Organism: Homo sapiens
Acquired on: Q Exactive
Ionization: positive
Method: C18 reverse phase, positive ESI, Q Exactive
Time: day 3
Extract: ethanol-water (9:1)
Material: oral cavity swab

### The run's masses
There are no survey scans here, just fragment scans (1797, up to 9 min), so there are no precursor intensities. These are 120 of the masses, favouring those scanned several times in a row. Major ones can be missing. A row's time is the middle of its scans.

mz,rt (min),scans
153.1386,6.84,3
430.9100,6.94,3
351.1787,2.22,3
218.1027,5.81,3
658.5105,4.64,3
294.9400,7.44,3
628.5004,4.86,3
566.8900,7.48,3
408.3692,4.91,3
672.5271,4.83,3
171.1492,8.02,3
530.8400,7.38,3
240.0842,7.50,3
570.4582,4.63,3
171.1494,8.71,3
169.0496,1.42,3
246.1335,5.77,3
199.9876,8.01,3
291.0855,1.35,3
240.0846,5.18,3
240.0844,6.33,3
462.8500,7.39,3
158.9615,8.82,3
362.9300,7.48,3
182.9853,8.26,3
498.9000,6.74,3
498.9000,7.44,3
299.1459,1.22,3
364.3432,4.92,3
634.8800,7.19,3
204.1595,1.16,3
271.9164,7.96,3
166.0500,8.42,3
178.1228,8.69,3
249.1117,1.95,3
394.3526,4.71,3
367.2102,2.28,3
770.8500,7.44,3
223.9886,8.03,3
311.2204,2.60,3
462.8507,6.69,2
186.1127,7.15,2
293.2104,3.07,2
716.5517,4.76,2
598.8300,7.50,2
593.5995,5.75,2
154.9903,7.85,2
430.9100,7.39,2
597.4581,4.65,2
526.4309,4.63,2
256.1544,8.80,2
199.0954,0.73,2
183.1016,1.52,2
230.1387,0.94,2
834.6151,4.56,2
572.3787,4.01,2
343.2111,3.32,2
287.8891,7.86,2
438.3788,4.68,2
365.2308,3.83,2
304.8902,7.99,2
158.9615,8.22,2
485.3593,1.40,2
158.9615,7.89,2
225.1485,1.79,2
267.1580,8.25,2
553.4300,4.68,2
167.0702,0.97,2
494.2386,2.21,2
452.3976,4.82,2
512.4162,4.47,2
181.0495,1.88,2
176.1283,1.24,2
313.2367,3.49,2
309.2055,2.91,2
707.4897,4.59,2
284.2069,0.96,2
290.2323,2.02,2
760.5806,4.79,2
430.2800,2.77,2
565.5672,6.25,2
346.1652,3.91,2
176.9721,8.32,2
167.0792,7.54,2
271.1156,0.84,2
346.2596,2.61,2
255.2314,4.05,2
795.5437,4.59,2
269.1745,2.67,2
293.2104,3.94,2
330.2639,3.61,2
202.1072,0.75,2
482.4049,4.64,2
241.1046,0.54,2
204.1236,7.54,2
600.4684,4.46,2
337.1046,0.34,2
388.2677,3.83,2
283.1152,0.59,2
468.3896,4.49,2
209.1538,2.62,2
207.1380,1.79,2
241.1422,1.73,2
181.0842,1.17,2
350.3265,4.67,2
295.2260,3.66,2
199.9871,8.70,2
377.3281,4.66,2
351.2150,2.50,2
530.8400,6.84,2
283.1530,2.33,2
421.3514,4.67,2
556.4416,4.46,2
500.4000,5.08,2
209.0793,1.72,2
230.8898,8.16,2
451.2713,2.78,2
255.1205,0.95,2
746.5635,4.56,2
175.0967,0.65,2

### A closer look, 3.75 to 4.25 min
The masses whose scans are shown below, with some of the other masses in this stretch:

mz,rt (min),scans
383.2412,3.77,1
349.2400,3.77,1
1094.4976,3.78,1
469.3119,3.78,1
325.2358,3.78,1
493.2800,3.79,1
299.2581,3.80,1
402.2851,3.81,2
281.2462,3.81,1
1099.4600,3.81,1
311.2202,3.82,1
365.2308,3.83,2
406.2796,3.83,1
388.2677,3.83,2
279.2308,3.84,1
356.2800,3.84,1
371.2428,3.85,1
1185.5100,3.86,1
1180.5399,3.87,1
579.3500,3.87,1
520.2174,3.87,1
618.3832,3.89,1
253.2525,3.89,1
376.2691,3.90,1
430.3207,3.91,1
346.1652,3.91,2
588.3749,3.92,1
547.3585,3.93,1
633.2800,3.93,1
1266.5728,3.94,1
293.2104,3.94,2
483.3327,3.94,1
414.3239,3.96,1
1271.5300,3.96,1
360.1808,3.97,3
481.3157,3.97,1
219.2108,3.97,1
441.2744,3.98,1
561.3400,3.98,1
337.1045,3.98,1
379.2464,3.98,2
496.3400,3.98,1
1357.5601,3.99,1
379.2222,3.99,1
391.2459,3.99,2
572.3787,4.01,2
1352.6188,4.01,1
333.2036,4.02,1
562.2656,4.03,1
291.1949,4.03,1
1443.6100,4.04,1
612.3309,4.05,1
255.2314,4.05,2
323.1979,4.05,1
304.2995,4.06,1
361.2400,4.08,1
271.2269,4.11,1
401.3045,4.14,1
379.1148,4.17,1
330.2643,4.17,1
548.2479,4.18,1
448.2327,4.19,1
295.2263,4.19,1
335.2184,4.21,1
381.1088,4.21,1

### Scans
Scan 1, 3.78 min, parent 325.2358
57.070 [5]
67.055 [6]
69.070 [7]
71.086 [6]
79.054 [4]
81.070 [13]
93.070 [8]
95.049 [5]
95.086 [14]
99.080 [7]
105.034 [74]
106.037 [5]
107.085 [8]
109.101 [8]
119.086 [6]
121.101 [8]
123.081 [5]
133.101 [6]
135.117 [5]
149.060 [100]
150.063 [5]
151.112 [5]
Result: C19H33O4+; most likely C19H32O4 as [M+H]+. No structure assigned.
Annotated peaks:
- 57.070 C4H9+
- 67.055 C5H7+
- 69.070 C5H9+
- 71.086 C5H11+
- 79.054 C6H7+
- 81.070 C6H9+
- 93.070 C7H9+
- 95.049 C6H7O+
- 95.086 C7H11+
- 99.080 C6H11O+
- 105.034 C7H5O+
- 107.085 C8H11+
- 109.101 C8H13+
- 119.086 C9H11+
- 121.101 C9H13+
- 123.081 C8H11O+
- 133.101 C10H13+
- 135.117 C10H15+
- 149.060 C9H9O2+
- 151.112 C10H15O+

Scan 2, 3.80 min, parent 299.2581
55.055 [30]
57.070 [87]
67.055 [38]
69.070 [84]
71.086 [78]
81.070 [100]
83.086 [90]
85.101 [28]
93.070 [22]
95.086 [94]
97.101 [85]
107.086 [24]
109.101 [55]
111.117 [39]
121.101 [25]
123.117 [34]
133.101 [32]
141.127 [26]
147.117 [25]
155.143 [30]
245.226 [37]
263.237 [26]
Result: Ion formula C18H35O3+; adduct and structure open. Class: Fatty Acyls.
Annotated peaks:
- 55.055 C4H7+
- 57.070 C4H9+
- 67.055 C5H7+
- 69.070 C5H9+
- 71.086 C5H11+
- 81.070 C6H9+
- 83.086 C6H11+
- 85.101 C6H13+
- 93.070 C7H9+
- 95.086 C7H11+
- 97.101 C7H13+
- 107.086 C8H11+
- 109.101 C8H13+
- 111.117 C8H15+
- 121.101 C9H13+
- 123.117 C9H15+
- 133.101 C10H13+
- 141.127 C9H17O+
- 147.117 C11H15+
- 155.143 C10H19O+
- 245.226 C18H29+ (loss of 3 H2O)
- 263.237 C18H31O+ (loss of 2 H2O)

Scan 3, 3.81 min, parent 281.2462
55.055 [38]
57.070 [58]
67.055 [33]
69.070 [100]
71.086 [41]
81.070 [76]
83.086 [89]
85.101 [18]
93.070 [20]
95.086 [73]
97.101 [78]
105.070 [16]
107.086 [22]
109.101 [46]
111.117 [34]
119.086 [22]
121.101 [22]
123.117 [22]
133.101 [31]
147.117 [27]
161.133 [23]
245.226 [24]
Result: Ion formula C18H33O2+; adduct and structure open. Class: Fatty Acyls.
Annotated peaks:
- 55.055 C4H7+
- 57.070 C4H9+
- 67.055 C5H7+
- 69.070 C5H9+
- 71.086 C5H11+
- 81.070 C6H9+
- 83.086 C6H11+
- 85.101 C6H13+
- 93.070 C7H9+
- 95.086 C7H11+
- 97.101 C7H13+
- 105.070 C8H9+
- 107.086 C8H11+
- 109.101 C8H13+
- 111.117 C8H15+
- 119.086 C9H11+
- 121.101 C9H13+
- 123.117 C9H15+
- 133.101 C10H13+
- 147.117 C11H15+
- 245.226 C18H29+ (loss of 2 H2O)

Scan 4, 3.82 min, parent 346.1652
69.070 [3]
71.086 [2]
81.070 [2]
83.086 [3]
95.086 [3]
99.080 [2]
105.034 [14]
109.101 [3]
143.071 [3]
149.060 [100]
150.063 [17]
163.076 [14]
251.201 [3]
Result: C19H24NO5+; most likely C19H20O5 as [M+NH4]+. No structure assigned.
Candidates for C19H20O5 [M+NH4]+, with the chance of each:
- 3-(2-benzoyloxyethoxy)propyl benzoate, O=C(OCCCOCCOC(=O)c1ccccc1)c1ccccc1 7%
- 2-(2-benzoyloxypropoxy)ethyl benzoate, CC(COCCOC(=O)c1ccccc1)OC(=O)c1ccccc1 6%
- not listed 87%
Annotated peaks:
- 105.034 C7H5O+
- 149.060 C9H9O2+
- 163.076 C10H11O2+

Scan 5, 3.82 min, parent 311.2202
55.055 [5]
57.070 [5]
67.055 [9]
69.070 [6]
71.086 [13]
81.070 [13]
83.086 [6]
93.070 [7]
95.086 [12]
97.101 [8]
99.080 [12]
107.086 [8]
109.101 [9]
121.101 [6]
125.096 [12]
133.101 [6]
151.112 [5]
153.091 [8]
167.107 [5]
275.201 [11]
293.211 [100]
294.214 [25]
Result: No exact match. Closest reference: FA 18:2;O ([M+H]+ 297.2424), shifted by +13.9793 (+O -H2). Ion C18H31O4+, neutral C18H30O4. The link is tentative.
Annotated peaks:
- 55.055 C4H7+
- 57.070 C4H9+
- 67.055 C5H7+
- 69.070 C5H9+
- 71.086 C5H11+
- 81.070 C6H9+
- 83.086 C6H11+
- 93.070 C7H9+
- 95.086 C7H11+
- 97.101 C7H13+
- 99.080 C6H11O+
- 107.086 C8H11+
- 109.101 C8H13+
- 121.101 C9H13+
- 125.096 C8H13O+
- 133.101 C10H13+
- 151.112 C10H15O+
- 167.107 C10H15O2+
- 275.201 C18H27O2+ (loss of 2 H2O)
- 293.211 C18H29O3+ (loss of H2O)

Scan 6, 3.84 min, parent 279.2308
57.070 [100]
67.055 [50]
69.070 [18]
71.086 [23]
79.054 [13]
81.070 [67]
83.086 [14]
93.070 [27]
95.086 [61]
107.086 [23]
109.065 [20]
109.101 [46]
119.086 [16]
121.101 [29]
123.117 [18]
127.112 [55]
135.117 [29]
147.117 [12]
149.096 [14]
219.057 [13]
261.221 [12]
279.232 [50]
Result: Ion formula C18H31O2+; adduct and structure open.
Annotated peaks:
- 57.070 C4H9+
- 67.055 C5H7+
- 69.070 C5H9+
- 71.086 C5H11+
- 79.054 C6H7+
- 81.070 C6H9+
- 83.086 C6H11+
- 93.070 C7H9+
- 95.086 C7H11+
- 107.086 C8H11+
- 109.065 C7H9O+
- 109.101 C8H13+
- 119.086 C9H11+
- 121.101 C9H13+
- 123.117 C9H15+
- 127.112 C8H15O+
- 135.117 C10H15+
- 147.117 C11H15+
- 149.096 C10H13O+
- 261.221 C18H29O+ (loss of H2O)
- 279.232 precursor

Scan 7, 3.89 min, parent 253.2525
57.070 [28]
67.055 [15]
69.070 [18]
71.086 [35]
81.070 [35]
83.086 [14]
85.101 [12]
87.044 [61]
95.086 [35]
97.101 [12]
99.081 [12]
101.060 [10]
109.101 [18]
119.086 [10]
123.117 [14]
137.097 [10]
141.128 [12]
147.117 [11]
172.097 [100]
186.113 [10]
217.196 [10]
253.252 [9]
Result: Ion formula C17H33O+; adduct and structure open. This scan alone may not settle the call.
Annotated peaks:
- 57.070 C4H9+
- 67.055 C5H7+
- 69.070 C5H9+
- 71.086 C5H11+
- 81.070 C6H9+
- 83.086 C6H11+
- 85.101 C6H13+
- 95.086 C7H11+
- 97.101 C7H13+
- 99.081 C6H11O+
- 109.101 C8H13+
- 123.117 C9H15+
- 141.128 C9H17O+
- 253.252 precursor

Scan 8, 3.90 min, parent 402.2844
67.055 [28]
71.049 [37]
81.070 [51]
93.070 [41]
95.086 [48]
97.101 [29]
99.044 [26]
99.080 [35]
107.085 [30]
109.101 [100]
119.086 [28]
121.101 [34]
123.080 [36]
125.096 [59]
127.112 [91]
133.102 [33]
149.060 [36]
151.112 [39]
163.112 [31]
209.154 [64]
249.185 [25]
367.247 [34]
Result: C21H40NO6+; most likely C21H36O6 as [M+NH4]+. No structure assigned.
Candidates for C21H36O6 [M+NH4]+, with the chance of each:
- CCC1OC(=O)C(C)C(=O)C(C)C(O)C(C)CC(C)C(=O)C(C)C(O)C1C 14%
- CCCC1OC(=O)C(C)C(O)C(C)C(=O)C(C)CCC(=O)C(C)C(O)C1C 9%
- not listed 77%
Annotated peaks:
- 67.055 C5H7+
- 71.049 C4H7O+
- 81.070 C6H9+
- 93.070 C7H9+
- 95.086 C7H11+
- 97.101 C7H13+
- 99.044 C5H7O2+
- 99.080 C6H11O+
- 107.085 C8H11+
- 109.101 C8H13+
- 119.086 C9H11+
- 121.101 C9H13+
- 123.080 C8H11O+
- 125.096 C8H13O+
- 127.112 C8H15O+
- 133.102 C10H13+
- 149.060 C9H9O2+
- 151.112 C10H15O+
- 163.112 C11H15O+
- 209.154 C13H21O2+
- 367.247 C21H35O5+ (loss of H2O + NH3)

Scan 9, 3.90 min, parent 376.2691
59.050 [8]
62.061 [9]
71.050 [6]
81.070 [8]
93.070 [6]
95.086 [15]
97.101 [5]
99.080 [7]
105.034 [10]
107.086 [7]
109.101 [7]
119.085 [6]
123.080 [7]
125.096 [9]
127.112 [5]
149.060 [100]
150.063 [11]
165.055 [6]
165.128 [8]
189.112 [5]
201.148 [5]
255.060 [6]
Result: C19H38NO6+; most likely C19H34O6 as [M+NH4]+. No structure assigned.
Annotated peaks:
- 59.050 C3H7O+
- 71.050 C4H7O+
- 81.070 C6H9+
- 93.070 C7H9+
- 95.086 C7H11+
- 97.101 C7H13+
- 99.080 C6H11O+
- 105.034 C7H5O+
- 107.086 C8H11+
- 109.101 C8H13+
- 119.085 C9H11+
- 123.080 C8H11O+
- 125.096 C8H13O+
- 127.112 C8H15O+
- 149.060 C9H9O2+
- 165.055 C9H9O3+
- 165.128 C11H17O+
- 189.112 C9H17O4+
- 201.148 C11H21O3+

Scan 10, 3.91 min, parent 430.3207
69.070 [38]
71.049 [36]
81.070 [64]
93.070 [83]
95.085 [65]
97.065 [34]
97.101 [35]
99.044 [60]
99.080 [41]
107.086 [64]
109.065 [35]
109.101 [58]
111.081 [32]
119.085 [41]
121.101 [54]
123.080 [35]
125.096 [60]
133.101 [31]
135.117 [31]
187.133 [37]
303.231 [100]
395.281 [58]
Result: Fragments with one fitting formula: 135.117 C10H15+, 133.101 C10H13+, 125.096 C8H13O+, 121.101 C9H13+, 119.085 C9H11+, 111.081 C7H11O+, 109.101 C8H13+, 107.086 C8H11+, 99.080 C6H11O+, 99.044 C5H7O2+, 97.101 C7H13+, 97.065 C6H9O+, 95.085 C7H11+, 93.070 C7H9+, 81.070 C6H9+, 71.049 C4H7O+, 69.070 C5H9+.

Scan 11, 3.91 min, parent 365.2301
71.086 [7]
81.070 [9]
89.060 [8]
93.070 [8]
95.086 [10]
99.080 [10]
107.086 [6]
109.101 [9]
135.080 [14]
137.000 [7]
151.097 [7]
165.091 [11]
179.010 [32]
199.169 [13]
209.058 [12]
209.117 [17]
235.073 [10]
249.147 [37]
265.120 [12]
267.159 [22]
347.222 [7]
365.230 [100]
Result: Fragments with one fitting formula: 135.080 C9H11O+, 109.101 C8H13+, 107.086 C8H11+, 99.080 C6H11O+, 95.086 C7H11+, 93.070 C7H9+, 89.060 C4H9O2+, 81.070 C6H9+, 71.086 C5H11+. Often a marker: 89.060 (polyethylene glycol unit); isomers are possible. Ranked ion formulas (unconfirmed): C19H34NaO5+ 0.25.

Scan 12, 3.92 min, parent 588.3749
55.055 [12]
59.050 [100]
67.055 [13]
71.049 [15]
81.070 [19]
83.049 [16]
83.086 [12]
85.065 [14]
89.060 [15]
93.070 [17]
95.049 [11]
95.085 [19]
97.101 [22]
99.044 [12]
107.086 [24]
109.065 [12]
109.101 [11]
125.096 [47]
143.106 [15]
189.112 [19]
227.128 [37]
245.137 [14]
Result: C30H54NO10+; most likely C30H50O10 as [M+NH4]+. No structure assigned. This scan alone may not settle the call.
Annotated peaks:
- 55.055 C4H7+
- 59.050 C3H7O+
- 67.055 C5H7+
- 71.049 C4H7O+
- 81.070 C6H9+
- 83.049 C5H7O+
- 83.086 C6H11+
- 85.065 C5H9O+
- 89.060 C4H9O2+
- 93.070 C7H9+
- 95.049 C6H7O+
- 95.085 C7H11+
- 97.101 C7H13+
- 99.044 C5H7O2+
- 107.086 C8H11+
- 109.065 C7H9O+
- 109.101 C8H13+
- 125.096 C8H13O+
- 143.106 C8H15O2+
- 189.112 C9H17O4+
- 227.128 C12H19O4+

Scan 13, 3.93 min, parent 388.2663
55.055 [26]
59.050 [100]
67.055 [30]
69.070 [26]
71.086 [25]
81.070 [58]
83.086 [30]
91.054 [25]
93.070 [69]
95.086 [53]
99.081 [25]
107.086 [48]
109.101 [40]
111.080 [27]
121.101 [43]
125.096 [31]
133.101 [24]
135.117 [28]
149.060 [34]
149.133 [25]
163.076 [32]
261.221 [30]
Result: Fragments with one fitting formula: 149.133 C11H17+, 135.117 C10H15+, 133.101 C10H13+, 125.096 C8H13O+, 121.101 C9H13+, 111.080 C7H11O+, 109.101 C8H13+, 107.086 C8H11+, 99.081 C6H11O+, 95.086 C7H11+, 93.070 C7H9+, 91.054 C7H7+, 83.086 C6H11+, 81.070 C6H9+, 71.086 C5H11+, 69.070 C5H9+, 67.055 C5H7+, 59.050 C3H7O+, 55.055 C4H7+. Often a marker: 91.054 (benzyl or tropylium); isomers are possible.

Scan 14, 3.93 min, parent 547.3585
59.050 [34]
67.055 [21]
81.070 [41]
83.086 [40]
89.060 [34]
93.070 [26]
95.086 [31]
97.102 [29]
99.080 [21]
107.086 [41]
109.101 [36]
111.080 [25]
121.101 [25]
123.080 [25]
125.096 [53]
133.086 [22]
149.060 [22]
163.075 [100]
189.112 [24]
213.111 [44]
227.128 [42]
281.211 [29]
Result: Fragments with one fitting formula: 125.096 C8H13O+, 123.080 C8H11O+, 121.101 C9H13+, 109.101 C8H13+, 107.086 C8H11+, 99.080 C6H11O+, 97.102 C7H13+, 95.086 C7H11+, 93.070 C7H9+, 89.060 C4H9O2+, 83.086 C6H11+, 81.070 C6H9+, 67.055 C5H7+, 59.050 C3H7O+. Often a marker: 89.060 (polyethylene glycol unit); isomers are possible. Ranked ion formulas (unconfirmed): C27H51N2O9+ 0.44.

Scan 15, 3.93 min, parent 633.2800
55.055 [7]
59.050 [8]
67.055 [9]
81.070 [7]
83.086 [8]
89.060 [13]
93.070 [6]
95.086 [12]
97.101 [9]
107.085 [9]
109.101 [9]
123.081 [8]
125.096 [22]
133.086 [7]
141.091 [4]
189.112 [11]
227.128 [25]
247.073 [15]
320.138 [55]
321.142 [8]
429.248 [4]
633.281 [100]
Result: Fragments with one fitting formula: 125.096 C8H13O+, 123.081 C8H11O+, 109.101 C8H13+, 107.085 C8H11+, 97.101 C7H13+, 95.086 C7H11+, 93.070 C7H9+, 89.060 C4H9O2+, 83.086 C6H11+, 81.070 C6H9+, 67.055 C5H7+, 59.050 C3H7O+, 55.055 C4H7+. Often a marker: 89.060 (polyethylene glycol unit); isomers are possible. Ranked ion formulas (unconfirmed): C35H41N2O9+ 0.13.

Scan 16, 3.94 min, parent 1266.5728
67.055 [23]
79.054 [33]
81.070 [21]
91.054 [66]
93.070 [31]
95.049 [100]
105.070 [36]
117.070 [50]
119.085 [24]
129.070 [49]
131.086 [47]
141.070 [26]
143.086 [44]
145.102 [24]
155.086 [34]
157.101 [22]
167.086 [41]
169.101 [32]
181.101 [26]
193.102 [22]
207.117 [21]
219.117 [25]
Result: Fragments with one fitting formula: 169.101 C13H13+, 157.101 C12H13+, 155.086 C12H11+, 145.102 C11H13+, 143.086 C11H11+, 141.070 C11H9+, 131.086 C10H11+, 129.070 C10H9+, 119.085 C9H11+, 117.070 C9H9+, 105.070 C8H9+, 95.049 C6H7O+, 93.070 C7H9+, 91.054 C7H7+, 81.070 C6H9+, 79.054 C6H7+, 67.055 C5H7+. Often a marker: 91.054 (benzyl or tropylium); isomers are possible.

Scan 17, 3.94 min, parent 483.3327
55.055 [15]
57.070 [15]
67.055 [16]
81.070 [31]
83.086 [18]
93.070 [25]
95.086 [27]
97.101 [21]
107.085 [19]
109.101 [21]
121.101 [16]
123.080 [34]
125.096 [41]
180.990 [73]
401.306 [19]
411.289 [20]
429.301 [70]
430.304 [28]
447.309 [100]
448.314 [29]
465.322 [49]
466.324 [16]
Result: Best ion formula, uncertain: C27H47O7+. This scan alone may not settle the call.
Annotated peaks:
- 55.055 C4H7+
- 57.070 C4H9+
- 67.055 C5H7+
- 81.070 C6H9+
- 83.086 C6H11+
- 93.070 C7H9+
- 95.086 C7H11+
- 97.101 C7H13+
- 107.085 C8H11+
- 109.101 C8H13+
- 121.101 C9H13+
- 123.080 C8H11O+
- 125.096 C8H13O+
- 401.306 C26H41O3+
- 411.289 C27H39O3+
- 429.301 C27H41O4+ (loss of 3 H2O)
- 447.309 C27H43O5+ (loss of 2 H2O)
- 465.322 C27H45O6+ (loss of H2O)

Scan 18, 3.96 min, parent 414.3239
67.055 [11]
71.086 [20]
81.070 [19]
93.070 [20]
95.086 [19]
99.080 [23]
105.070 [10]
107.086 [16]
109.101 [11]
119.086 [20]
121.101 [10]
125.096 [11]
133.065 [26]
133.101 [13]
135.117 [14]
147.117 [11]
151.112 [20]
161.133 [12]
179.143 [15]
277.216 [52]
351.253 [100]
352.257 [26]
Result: Fragments with one fitting formula: 161.133 C12H17+, 151.112 C10H15O+, 147.117 C11H15+, 135.117 C10H15+, 133.101 C10H13+, 125.096 C8H13O+, 121.101 C9H13+, 119.086 C9H11+, 109.101 C8H13+, 107.086 C8H11+, 105.070 C8H9+, 99.080 C6H11O+, 95.086 C7H11+, 93.070 C7H9+, 81.070 C6H9+, 71.086 C5H11+, 67.055 C5H7+.

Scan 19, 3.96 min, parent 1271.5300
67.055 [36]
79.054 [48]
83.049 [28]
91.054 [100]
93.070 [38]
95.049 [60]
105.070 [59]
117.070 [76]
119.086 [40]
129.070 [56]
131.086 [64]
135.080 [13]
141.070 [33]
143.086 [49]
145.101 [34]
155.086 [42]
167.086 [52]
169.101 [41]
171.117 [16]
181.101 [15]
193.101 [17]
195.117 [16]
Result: Fragments with one fitting formula: 171.117 C13H15+, 169.101 C13H13+, 155.086 C12H11+, 145.101 C11H13+, 143.086 C11H11+, 141.070 C11H9+, 135.080 C9H11O+, 131.086 C10H11+, 129.070 C10H9+, 119.086 C9H11+, 117.070 C9H9+, 105.070 C8H9+, 95.049 C6H7O+, 93.070 C7H9+, 91.054 C7H7+, 83.049 C5H7O+, 79.054 C6H7+, 67.055 C5H7+. Often a marker: 91.054 (benzyl or tropylium); isomers are possible.

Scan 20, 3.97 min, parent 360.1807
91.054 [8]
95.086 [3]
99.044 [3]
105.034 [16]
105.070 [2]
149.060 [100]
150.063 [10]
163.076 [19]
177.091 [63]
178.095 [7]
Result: C20H26NO5+; most likely C20H22O5 as [M+NH4]+. No structure assigned.
Candidates for C20H22O5 [M+NH4]+, with the chance of each:
- Di(propylene glycol) dibenzoate, CC(COCC(C)OC(=O)c1ccccc1)OC(=O)c1ccccc1 5%
- O=C(CCc1ccccc1)OCCOCCOC(=O)c1ccccc1 (in silico) 5%
- not listed 90%
Annotated peaks:
- 91.054 C7H7+
- 105.034 C7H5O+
- 149.060 C9H9O2+
- 163.076 C10H11O2+
- 177.091 C11H13O2+

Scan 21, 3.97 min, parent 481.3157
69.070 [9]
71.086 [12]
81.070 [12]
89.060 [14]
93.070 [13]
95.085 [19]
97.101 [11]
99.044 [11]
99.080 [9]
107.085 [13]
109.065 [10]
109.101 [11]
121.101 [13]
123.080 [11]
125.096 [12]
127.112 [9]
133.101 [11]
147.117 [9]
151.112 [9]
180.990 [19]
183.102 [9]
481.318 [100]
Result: Ion formula C27H45O7+; adduct and structure open. This scan alone may not settle the call.
Annotated peaks:
- 69.070 C5H9+
- 71.086 C5H11+
- 81.070 C6H9+
- 93.070 C7H9+
- 95.085 C7H11+
- 97.101 C7H13+
- 99.044 C5H7O2+
- 99.080 C6H11O+
- 107.085 C8H11+
- 109.065 C7H9O+
- 109.101 C8H13+
- 121.101 C9H13+
- 123.080 C8H11O+
- 125.096 C8H13O+
- 127.112 C8H15O+
- 133.101 C10H13+
- 147.117 C11H15+
- 151.112 C10H15O+
- 183.102 C10H15O3+
- 481.318 precursor

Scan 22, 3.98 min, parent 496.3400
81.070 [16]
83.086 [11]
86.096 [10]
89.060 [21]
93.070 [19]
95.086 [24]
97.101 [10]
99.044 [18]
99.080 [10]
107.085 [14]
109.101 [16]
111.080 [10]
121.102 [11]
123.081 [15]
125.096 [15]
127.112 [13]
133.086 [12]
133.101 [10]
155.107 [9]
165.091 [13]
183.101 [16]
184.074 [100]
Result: Ion formula C24H51NO7P+; adduct and structure open. Class: Glycerophospholipids.
Annotated peaks:
- 81.070 C6H9+
- 83.086 C6H11+
- 86.096 C5H12N+
- 93.070 C7H9+
- 95.086 C7H11+
- 97.101 C7H13+
- 99.044 C5H7O2+
- 99.080 C6H11O+
- 107.085 C8H11+
- 109.101 C8H13+
- 111.080 C7H11O+
- 121.102 C9H13+
- 123.081 C8H11O+
- 125.096 C8H13O+
- 127.112 C8H15O+
- 133.101 C10H13+
- 155.107 C9H15O2+
- 165.091 C10H13O2+
- 183.101 C10H15O3+
- 184.074 C5H15NO4P+

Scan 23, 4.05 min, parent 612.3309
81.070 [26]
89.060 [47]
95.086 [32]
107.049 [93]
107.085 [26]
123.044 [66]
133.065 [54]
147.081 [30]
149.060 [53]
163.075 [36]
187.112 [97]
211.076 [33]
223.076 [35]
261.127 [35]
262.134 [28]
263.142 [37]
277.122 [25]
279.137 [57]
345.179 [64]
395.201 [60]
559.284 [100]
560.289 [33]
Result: C38H46NO6+; most likely C38H42O6 as [M+NH4]+. No structure assigned.
Annotated peaks:
- 81.070 C6H9+
- 95.086 C7H11+
- 107.049 C7H7O+
- 107.085 C8H11+
- 123.044 C7H7O2+
- 133.065 C9H9O+
- 147.081 C10H11O+
- 149.060 C9H9O2+
- 163.075 C10H11O2+
- 187.112 C13H15O+
- 211.076 C14H11O2+
- 223.076 C15H11O2+
- 261.127 C19H17O+
- 262.134 C19H18O+•
- 263.142 C19H19O+
- 277.122 C19H17O2+
- 279.137 C19H19O2+
- 395.201 C28H27O2+
- 559.284 C38H39O4+ (loss of 2 H2O + NH3)

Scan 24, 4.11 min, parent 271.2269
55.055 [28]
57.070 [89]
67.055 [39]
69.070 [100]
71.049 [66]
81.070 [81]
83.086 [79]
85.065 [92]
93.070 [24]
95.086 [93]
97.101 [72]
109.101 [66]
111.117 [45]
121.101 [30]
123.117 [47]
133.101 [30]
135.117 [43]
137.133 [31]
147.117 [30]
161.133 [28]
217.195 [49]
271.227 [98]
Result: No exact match. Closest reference: FA 16:1 ([M+H]+ 255.2319), shifted by +15.9949 (+O). Likely C16H30O3, observed as [M+H]+. Suggests an extra oxygen (hydroxylated or oxidized form). Treat the relationship as a lead only.
Annotated peaks:
- 55.055 C4H7+
- 57.070 C4H9+
- 67.055 C5H7+
- 69.070 C5H9+
- 71.049 C4H7O+
- 81.070 C6H9+
- 83.086 C6H11+
- 85.065 C5H9O+
- 93.070 C7H9+
- 95.086 C7H11+
- 97.101 C7H13+
- 109.101 C8H13+
- 111.117 C8H15+
- 121.101 C9H13+
- 123.117 C9H15+
- 135.117 C10H15+
- 137.133 C10H17+
- 271.227 precursor

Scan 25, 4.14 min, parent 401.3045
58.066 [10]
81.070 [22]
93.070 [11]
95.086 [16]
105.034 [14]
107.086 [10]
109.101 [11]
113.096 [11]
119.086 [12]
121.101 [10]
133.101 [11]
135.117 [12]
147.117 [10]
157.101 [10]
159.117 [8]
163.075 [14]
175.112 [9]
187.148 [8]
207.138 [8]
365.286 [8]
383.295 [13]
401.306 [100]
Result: Ion formula C26H41O3+; adduct and structure open.
Annotated peaks:
- 81.070 C6H9+
- 93.070 C7H9+
- 95.086 C7H11+
- 105.034 C7H5O+
- 107.086 C8H11+
- 109.101 C8H13+
- 113.096 C7H13O+
- 119.086 C9H11+
- 121.101 C9H13+
- 133.101 C10H13+
- 135.117 C10H15+
- 147.117 C11H15+
- 157.101 C12H13+
- 159.117 C12H15+
- 163.075 C10H11O2+
- 175.112 C12H15O+
- 187.148 C14H19+
- 207.138 C13H19O2+
- 365.286 C26H37O+ (loss of 2 H2O)
- 383.295 C26H39O2+ (loss of H2O)
- 401.306 precursor

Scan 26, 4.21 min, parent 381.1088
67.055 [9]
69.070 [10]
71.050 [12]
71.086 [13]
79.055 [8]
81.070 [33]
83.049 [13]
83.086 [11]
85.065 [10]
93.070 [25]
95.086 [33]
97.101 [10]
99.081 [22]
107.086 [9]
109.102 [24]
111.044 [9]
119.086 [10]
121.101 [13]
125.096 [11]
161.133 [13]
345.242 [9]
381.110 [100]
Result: Best formula C20H22O5 as [M+K]+; not identified further.
Annotated peaks:
- 67.055 C5H7+
- 69.070 C5H9+
- 71.050 C4H7O+
- 71.086 C5H11+
- 79.055 C6H7+
- 81.070 C6H9+
- 83.049 C5H7O+
- 83.086 C6H11+
- 85.065 C5H9O+
- 93.070 C7H9+
- 95.086 C7H11+
- 97.101 C7H13+
- 99.081 C6H11O+
- 107.086 C8H11+
- 109.102 C8H13+
- 111.044 C6H7O2+
- 119.086 C9H11+
- 121.101 C9H13+
- 125.096 C8H13O+
- 161.133 C12H17+
- 381.110 precursor

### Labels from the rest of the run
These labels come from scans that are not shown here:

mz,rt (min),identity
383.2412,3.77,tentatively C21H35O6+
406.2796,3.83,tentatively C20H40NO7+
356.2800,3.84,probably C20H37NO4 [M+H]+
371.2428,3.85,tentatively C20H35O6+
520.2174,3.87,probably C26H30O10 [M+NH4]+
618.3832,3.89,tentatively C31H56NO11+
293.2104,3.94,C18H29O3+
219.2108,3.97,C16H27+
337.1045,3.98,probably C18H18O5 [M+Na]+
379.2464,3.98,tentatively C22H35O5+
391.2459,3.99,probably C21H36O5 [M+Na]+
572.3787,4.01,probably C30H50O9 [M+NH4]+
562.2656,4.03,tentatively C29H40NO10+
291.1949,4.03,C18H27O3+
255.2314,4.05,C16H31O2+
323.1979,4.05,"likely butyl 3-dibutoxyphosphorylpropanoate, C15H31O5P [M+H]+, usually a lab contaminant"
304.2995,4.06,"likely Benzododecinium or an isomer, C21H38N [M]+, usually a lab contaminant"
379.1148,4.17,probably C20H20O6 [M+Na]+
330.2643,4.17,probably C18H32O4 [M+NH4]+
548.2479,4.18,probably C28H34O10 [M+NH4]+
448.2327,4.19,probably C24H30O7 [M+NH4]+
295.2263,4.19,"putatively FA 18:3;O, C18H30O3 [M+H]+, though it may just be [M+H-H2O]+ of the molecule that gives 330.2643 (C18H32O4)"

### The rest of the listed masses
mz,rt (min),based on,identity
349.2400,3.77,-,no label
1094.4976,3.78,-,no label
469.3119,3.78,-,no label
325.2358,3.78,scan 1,probably C19H32O4 [M+H]+
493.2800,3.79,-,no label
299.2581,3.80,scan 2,C18H35O3+
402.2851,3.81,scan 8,probably C21H36O6 [M+NH4]+
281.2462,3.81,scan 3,C18H33O2+
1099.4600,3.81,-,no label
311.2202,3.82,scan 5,probably C18H30O4 [M+H]+
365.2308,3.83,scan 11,no label
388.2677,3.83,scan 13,no label
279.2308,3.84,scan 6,C18H31O2+
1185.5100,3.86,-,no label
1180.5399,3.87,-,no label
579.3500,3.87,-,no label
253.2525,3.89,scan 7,probably C17H33O+
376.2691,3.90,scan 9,probably C19H34O6 [M+NH4]+
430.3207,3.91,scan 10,no label
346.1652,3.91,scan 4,probably C19H20O5 [M+NH4]+
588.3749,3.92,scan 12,probably C30H50O10 [M+NH4]+
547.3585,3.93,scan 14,no label
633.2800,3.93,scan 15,no label
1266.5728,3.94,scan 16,no label
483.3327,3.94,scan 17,tentatively C27H47O7+
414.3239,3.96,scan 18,no label
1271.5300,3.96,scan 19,no label
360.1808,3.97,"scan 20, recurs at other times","probably C20H22O5 [M+NH4]+ (perhaps background, or a peak's tail)"
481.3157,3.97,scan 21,probably C27H45O7+
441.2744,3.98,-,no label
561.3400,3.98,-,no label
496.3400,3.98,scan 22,C24H51NO7P+
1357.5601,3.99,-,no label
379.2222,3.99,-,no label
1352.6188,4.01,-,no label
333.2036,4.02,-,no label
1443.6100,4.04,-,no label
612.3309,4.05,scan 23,probably C38H42O6 [M+NH4]+
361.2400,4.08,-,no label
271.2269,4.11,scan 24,probably C16H30O3 [M+H]+
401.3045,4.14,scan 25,C26H41O3+
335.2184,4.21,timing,probably [M+Na]+ of the molecule that gives 330.2643 (C18H32O4)
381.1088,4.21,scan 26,probably C20H22O5 [M+K]+

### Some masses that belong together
- At 4.17 min, 2 masses probably come from one molecule, C18H32O4: 330.2643 [M+NH4]+ and 335.2184 [M+Na]+.